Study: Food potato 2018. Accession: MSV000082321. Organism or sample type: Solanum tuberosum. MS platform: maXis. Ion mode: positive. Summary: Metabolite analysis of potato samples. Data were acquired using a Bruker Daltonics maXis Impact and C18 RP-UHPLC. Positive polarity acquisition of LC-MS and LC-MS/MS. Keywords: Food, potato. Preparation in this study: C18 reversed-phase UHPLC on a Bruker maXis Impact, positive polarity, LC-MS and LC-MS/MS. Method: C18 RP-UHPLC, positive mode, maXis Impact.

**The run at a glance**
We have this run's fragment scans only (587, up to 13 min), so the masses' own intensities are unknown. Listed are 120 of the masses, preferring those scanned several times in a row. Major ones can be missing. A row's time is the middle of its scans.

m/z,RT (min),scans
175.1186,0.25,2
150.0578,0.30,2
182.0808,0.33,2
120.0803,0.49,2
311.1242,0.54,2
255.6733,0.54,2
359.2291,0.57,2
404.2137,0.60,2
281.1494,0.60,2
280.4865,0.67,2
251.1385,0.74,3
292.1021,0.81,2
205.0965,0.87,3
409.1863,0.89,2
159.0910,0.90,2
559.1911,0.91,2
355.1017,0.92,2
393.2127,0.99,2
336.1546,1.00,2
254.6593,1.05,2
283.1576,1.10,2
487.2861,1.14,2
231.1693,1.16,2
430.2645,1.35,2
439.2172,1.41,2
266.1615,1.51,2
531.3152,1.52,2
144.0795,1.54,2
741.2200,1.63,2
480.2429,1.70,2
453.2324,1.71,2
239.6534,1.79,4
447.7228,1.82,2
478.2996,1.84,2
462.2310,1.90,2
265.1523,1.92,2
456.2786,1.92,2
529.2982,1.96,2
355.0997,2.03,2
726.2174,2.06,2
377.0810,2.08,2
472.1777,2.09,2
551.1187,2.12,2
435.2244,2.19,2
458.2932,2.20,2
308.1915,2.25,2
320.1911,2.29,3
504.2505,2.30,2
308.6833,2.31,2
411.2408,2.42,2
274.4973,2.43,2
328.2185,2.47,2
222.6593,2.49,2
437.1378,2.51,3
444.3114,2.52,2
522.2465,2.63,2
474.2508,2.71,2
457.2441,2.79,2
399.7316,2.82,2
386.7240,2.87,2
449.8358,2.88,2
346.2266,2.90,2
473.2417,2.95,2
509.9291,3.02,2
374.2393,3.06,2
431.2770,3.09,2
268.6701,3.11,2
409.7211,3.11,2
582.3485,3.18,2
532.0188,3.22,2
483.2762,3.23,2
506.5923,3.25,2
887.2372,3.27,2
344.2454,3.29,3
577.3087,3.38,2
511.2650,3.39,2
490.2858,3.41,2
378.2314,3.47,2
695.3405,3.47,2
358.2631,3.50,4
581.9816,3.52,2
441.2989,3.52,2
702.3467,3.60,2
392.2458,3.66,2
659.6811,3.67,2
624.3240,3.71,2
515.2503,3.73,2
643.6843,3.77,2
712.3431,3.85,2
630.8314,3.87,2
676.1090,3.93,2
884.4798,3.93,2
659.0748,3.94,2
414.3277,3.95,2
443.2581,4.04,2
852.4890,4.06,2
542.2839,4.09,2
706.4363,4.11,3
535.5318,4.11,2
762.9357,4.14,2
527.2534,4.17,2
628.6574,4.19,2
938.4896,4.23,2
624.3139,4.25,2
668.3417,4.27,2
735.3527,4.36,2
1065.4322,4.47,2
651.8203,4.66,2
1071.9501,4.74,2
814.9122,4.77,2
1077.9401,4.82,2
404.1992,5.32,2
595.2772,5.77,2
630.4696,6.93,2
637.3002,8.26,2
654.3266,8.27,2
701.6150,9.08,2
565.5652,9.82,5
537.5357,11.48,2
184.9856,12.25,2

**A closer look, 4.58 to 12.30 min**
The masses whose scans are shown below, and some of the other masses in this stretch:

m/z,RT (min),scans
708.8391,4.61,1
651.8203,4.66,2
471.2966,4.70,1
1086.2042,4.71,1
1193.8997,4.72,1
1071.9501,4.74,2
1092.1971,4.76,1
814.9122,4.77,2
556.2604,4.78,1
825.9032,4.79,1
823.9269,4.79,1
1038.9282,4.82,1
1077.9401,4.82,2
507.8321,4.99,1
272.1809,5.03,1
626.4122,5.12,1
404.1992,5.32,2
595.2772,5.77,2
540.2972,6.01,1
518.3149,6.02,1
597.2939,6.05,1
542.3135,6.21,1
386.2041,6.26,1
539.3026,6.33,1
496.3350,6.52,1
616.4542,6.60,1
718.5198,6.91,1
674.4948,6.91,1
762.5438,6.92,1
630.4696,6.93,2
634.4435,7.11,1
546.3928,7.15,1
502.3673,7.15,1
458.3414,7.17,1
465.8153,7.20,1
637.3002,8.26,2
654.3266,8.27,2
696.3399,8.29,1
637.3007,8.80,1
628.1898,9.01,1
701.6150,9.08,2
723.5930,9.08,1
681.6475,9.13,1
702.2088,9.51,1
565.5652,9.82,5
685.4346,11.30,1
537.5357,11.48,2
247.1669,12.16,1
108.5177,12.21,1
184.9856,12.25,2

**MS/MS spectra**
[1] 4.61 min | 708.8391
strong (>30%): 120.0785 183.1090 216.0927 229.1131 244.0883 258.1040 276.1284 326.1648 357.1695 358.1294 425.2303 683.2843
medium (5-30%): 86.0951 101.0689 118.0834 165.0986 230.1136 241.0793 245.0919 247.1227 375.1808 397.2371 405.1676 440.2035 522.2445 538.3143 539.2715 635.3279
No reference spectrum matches. No confident formula. By mass alone: 101.0689 C4H9N2O+, 86.0951 C5H12N+.

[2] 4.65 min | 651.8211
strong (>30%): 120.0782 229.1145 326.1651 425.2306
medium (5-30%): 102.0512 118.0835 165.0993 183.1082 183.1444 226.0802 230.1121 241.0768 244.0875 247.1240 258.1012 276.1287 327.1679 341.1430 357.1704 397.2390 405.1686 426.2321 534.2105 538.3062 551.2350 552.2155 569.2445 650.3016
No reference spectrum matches. No confident formula.

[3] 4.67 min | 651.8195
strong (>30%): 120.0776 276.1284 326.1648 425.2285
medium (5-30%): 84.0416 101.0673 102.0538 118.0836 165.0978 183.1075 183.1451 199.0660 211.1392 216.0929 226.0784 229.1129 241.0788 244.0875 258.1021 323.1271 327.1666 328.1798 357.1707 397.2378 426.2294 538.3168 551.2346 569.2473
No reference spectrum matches. No confident formula. By mass alone: 118.0836 C5H12NO2+, 102.0538 C4H8NO2+.

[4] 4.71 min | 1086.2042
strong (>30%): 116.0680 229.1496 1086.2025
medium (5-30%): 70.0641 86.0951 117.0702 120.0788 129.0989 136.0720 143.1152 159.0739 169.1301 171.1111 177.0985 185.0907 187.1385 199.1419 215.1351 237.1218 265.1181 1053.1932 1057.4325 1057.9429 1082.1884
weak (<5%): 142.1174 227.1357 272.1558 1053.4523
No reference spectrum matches. No confident formula. By mass alone: 116.0680 C5H10NO2+, 86.0951 C5H12N+, 70.0641 C4H8N+.

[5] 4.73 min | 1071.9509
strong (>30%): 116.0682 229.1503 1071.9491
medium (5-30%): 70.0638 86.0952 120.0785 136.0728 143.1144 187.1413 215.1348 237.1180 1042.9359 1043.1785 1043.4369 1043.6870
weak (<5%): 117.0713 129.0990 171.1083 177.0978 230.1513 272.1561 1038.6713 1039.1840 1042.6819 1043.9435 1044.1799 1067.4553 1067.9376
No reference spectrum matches. No confident formula. By mass alone: 116.0682 C5H10NO2+, 86.0952 C5H12N+, 70.0638 C4H8N+.

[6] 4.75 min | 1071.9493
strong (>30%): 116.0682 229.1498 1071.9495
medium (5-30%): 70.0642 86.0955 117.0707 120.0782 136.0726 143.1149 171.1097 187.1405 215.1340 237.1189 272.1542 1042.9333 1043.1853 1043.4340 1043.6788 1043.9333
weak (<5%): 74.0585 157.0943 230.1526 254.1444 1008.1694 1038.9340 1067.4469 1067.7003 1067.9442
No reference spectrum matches. No confident formula. By mass alone: 116.0682 C5H10NO2+, 86.0955 C5H12N+, 70.0642 C4H8N+.

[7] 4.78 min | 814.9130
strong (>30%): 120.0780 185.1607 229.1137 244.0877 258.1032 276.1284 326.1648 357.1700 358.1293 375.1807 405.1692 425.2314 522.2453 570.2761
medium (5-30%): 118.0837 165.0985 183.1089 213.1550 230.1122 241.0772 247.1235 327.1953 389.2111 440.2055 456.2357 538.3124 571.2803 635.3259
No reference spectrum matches. No confident formula. By mass alone: 118.0837 C5H12NO2+.

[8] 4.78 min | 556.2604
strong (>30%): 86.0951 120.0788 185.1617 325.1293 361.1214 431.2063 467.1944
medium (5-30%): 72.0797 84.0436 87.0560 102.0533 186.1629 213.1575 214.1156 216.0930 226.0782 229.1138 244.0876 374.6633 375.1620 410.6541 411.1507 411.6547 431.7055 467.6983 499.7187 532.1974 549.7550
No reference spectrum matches. No confident formula. By mass alone: 102.0533 C4H8NO2+, 87.0560 C3H7N2O+, 86.0951 C5H12N+, 72.0797 C4H10N+.

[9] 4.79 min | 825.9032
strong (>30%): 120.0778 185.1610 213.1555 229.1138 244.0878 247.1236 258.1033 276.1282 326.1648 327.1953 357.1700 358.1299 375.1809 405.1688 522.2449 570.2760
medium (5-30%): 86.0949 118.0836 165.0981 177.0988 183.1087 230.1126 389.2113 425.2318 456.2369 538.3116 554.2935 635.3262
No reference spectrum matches. No confident formula. By mass alone: 118.0836 C5H12NO2+, 86.0949 C5H12N+.

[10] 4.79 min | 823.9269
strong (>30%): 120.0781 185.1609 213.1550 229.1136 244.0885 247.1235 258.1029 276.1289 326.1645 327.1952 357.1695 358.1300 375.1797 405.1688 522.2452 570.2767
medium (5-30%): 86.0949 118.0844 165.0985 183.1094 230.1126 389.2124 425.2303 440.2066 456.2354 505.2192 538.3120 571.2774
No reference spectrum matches. No confident formula. By mass alone: 118.0844 C5H12NO2+, 86.0949 C5H12N+.

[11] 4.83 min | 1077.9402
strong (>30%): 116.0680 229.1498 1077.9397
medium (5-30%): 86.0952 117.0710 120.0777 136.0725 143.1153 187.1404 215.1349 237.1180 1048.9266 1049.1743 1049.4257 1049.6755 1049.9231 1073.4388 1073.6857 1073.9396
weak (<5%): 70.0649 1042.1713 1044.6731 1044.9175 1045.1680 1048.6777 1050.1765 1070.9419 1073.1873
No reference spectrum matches. No confident formula. By mass alone: 116.0680 C5H10NO2+, 86.0952 C5H12N+.

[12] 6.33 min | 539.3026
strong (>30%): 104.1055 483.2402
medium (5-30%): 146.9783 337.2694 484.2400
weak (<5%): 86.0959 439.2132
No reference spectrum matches. No confident formula. Precursor loses C4H8 to 483.2402. By mass alone: 104.1055 C5H14NO+.

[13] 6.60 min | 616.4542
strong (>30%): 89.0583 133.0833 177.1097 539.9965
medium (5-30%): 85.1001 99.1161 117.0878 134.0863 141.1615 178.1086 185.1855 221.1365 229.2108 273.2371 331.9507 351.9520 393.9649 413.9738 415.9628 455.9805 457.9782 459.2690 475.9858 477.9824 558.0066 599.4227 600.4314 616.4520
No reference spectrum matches. No confident formula. Precursor loses NH3 to 599.4227. By mass alone: 141.1615 C10H21+, 99.1161 C7H15+, 89.0583 C4H9O2+, 85.1001 C6H13+.

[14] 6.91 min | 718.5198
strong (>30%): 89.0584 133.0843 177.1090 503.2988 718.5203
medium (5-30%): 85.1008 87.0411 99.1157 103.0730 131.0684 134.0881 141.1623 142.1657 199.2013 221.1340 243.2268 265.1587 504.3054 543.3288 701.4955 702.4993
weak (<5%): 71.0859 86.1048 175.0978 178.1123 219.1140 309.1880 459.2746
[M+NH4]+ of C35H72O13; a weak lead is CCCCCCCCCCCOCCOCCOCCOCCOCCOCCOCCOCCOCCOCCOCCOCCO or something close to it. Likely class: Organooxygen compounds.
Ranked candidates for C35H72O13 [M+NH4]+: 43% CCCCCCCCCCCOCCOCCOCCOCCOCCOCCOCCOCCOCCOCCOCCOCCO; 57% other

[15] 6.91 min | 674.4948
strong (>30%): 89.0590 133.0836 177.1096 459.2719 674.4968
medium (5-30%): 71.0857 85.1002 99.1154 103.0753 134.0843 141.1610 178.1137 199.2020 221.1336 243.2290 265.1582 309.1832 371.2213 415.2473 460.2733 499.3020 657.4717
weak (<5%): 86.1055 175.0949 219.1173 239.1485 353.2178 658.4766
C33H72NO12+; most likely C33H68O12 as [M+NH4]+. No structure assigned. Likely class: Organooxygen compounds.
Ranked candidates for C33H68O12 [M+NH4]+: 14% CCCCCCCCCCOCC(C)OCCOCCOCCOCCOCCOCCOCCOCCOCCOCCO (in silico); 86% other

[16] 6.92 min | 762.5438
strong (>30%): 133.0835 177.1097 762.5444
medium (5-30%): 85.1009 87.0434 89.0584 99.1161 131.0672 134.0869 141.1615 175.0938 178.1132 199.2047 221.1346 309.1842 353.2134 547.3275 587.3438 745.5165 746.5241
Best ion formula, uncertain: C37H80NO14+.
Ranked candidates for C37H76O14 [M+NH4]+: 49% CCCCCCCCCCCOCCOCCOCCOCCOCCOCCOCCOCCOCCOCCOCCOCCOCCO; 51% other

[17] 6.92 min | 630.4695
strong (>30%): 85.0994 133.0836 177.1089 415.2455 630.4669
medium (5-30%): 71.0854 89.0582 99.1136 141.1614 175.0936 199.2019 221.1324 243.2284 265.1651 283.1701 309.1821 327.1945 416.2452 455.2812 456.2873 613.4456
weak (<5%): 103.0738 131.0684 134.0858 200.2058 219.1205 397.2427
C31H68NO11+; most likely C31H64O11 as [M+NH4]+. No structure assigned. Likely class: Organooxygen compounds.
Ranked candidates for C31H64O11 [M+NH4]+: 53% CCCCCCCCCCCOCCOCCOCCOCCOCCOCCOCCOCCOCCOCCO; 47% other

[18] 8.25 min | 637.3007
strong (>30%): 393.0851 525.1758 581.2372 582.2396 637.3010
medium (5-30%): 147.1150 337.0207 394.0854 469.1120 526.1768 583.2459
Best ion formula, uncertain: C33H51O8P2+.

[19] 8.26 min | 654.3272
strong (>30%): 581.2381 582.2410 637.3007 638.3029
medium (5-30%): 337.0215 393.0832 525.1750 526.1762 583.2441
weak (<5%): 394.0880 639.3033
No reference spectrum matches. Ranked ion formulas (unconfirmed): C36H48NO10+ 0.29; C42H44N3O4+ 0.15. Precursor loses NH3 to 637.3007.

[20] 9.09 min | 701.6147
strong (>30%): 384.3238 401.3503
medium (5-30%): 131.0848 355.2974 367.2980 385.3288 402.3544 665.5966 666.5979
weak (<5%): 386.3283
Best ion formula, uncertain: C44H81N2O4+. Likely class: Fatty Acyls.
Ranked candidates for C44H80N2O4 [M+H]+: 28% CCCCCCC(O)CCCCCCCCCCC(=O)NCc1cccc(CNC(=O)CCCCCCCCCCC(O)CCCCCC)c1; 17% CCCCCCC(O)CCCCCCCCCCC(=O)NCc1ccc(CNC(=O)CCCCCCCCCCC(O)CCCCCC)cc1; 3% CCCCCCCC(O)CCCCCCCCCC(=O)NCc1cccc(CNC(=O)CCCCCCCCCC(O)CCCCCCC)c1; 52% other

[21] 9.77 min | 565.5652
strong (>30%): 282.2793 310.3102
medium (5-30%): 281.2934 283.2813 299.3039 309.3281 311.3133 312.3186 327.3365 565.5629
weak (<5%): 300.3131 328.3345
Likely N-[2-(hexadecanoylamino)ethyl]octadecanamide, CCCCCCCCCCCCCCCCCC(=O)NCCNC(=O)CCCCCCCCCCCCCCC or a close isomer (C36H72N2O2, [M+H]+). Likely class: Fatty Acyls.

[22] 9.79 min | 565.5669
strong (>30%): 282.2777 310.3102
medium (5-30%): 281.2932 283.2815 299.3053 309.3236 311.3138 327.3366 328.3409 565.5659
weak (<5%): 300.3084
Likely N-[2-(hexadecanoylamino)ethyl]octadecanamide, CCCCCCCCCCCCCCCCCC(=O)NCCNC(=O)CCCCCCCCCCCCCCC or a close isomer (C36H72N2O2, [M+H]+). Likely class: Fatty Acyls.

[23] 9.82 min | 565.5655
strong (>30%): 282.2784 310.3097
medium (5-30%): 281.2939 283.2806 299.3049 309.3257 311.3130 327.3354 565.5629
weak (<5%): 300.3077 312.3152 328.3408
Likely N-[2-(hexadecanoylamino)ethyl]octadecanamide, CCCCCCCCCCCCCCCCCC(=O)NCCNC(=O)CCCCCCCCCCCCCCC or a close isomer (C36H72N2O2, [M+H]+). Likely class: Fatty Acyls.

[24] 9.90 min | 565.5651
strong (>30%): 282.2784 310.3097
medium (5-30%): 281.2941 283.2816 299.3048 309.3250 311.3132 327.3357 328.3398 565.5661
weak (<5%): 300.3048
Likely N-[2-(hexadecanoylamino)ethyl]octadecanamide, CCCCCCCCCCCCCCCCCC(=O)NCCNC(=O)CCCCCCCCCCCCCCC or a close isomer (C36H72N2O2, [M+H]+). Likely class: Fatty Acyls.

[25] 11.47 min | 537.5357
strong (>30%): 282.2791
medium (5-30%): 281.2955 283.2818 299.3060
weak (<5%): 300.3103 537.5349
[M+H]+ of C34H68N2O2; a weak lead is N-[2-(hexadecanoylamino)ethyl]hexadecanamide, CCCCCCCCCCCCCCCC(=O)NCCNC(=O)CCCCCCCCCCCCCCC or something close to it. Likely class: Fatty Acyls.

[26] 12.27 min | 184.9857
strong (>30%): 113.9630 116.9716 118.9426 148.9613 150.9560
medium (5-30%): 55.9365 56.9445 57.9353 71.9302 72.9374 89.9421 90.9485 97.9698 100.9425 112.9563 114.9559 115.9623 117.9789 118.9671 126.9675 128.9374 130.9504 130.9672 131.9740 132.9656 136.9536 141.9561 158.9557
Reads as inorganic or metal-containing ion.

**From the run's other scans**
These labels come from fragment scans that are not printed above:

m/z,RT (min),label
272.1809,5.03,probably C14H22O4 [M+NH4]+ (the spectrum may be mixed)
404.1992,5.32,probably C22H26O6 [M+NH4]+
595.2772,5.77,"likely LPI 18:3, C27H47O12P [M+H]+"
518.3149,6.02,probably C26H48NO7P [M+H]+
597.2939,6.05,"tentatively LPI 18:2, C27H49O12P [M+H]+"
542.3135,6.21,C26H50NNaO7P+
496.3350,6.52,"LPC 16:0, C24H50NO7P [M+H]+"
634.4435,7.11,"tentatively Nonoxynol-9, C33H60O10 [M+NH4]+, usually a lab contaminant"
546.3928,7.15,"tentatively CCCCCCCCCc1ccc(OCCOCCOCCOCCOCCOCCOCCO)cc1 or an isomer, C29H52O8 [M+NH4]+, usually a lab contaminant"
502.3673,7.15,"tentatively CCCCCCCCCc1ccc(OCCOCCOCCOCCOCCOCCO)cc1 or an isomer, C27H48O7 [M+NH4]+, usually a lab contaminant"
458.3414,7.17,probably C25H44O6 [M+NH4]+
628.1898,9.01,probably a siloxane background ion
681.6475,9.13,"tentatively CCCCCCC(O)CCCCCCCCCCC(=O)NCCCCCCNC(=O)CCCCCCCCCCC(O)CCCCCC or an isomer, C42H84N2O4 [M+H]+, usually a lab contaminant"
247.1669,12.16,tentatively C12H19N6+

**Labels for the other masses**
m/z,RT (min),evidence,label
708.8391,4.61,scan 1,no label
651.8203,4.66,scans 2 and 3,no label
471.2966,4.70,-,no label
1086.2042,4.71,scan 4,no label
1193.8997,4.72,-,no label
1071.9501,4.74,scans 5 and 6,no label
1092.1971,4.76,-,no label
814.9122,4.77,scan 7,no label
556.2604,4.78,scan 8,no label
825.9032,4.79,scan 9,no label
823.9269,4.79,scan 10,no label
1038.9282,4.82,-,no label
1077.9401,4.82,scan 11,no label
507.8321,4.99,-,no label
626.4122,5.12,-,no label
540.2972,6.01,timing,probably [M+Na]+ of the molecule that gives 518.3149 (C26H48NO7P)
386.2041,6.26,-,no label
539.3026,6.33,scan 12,no label
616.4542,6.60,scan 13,no label
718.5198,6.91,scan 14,"tentatively CCCCCCCCCCCOCCOCCOCCOCCOCCOCCOCCOCCOCCOCCOCCOCCO or an isomer, C35H72O13 [M+NH4]+, usually a lab contaminant"
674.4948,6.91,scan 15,probably C33H68O12 [M+NH4]+
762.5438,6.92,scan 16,tentatively C37H80NO14+
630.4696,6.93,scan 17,probably C31H64O11 [M+NH4]+
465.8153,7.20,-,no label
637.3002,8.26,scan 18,tentatively C33H51O8P2+
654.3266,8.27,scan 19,no label
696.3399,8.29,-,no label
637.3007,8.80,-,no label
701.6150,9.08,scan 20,tentatively C44H81N2O4+
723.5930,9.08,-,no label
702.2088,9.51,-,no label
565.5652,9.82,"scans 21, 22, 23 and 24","likely N-[2-(hexadecanoylamino)ethyl]octadecanamide or an isomer, C36H72N2O2 [M+H]+, usually a lab contaminant"
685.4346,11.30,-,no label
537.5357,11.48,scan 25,"tentatively N-[2-(hexadecanoylamino)ethyl]hexadecanamide or an isomer, C34H68N2O2 [M+H]+, usually a lab contaminant"
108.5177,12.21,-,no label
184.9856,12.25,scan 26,probably an inorganic or metal-containing ion

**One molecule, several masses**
- At 6.02 min, 2 masses probably come from one molecule, C26H48NO7P: 518.3149 [M+H]+ and 540.2972 [M+Na]+.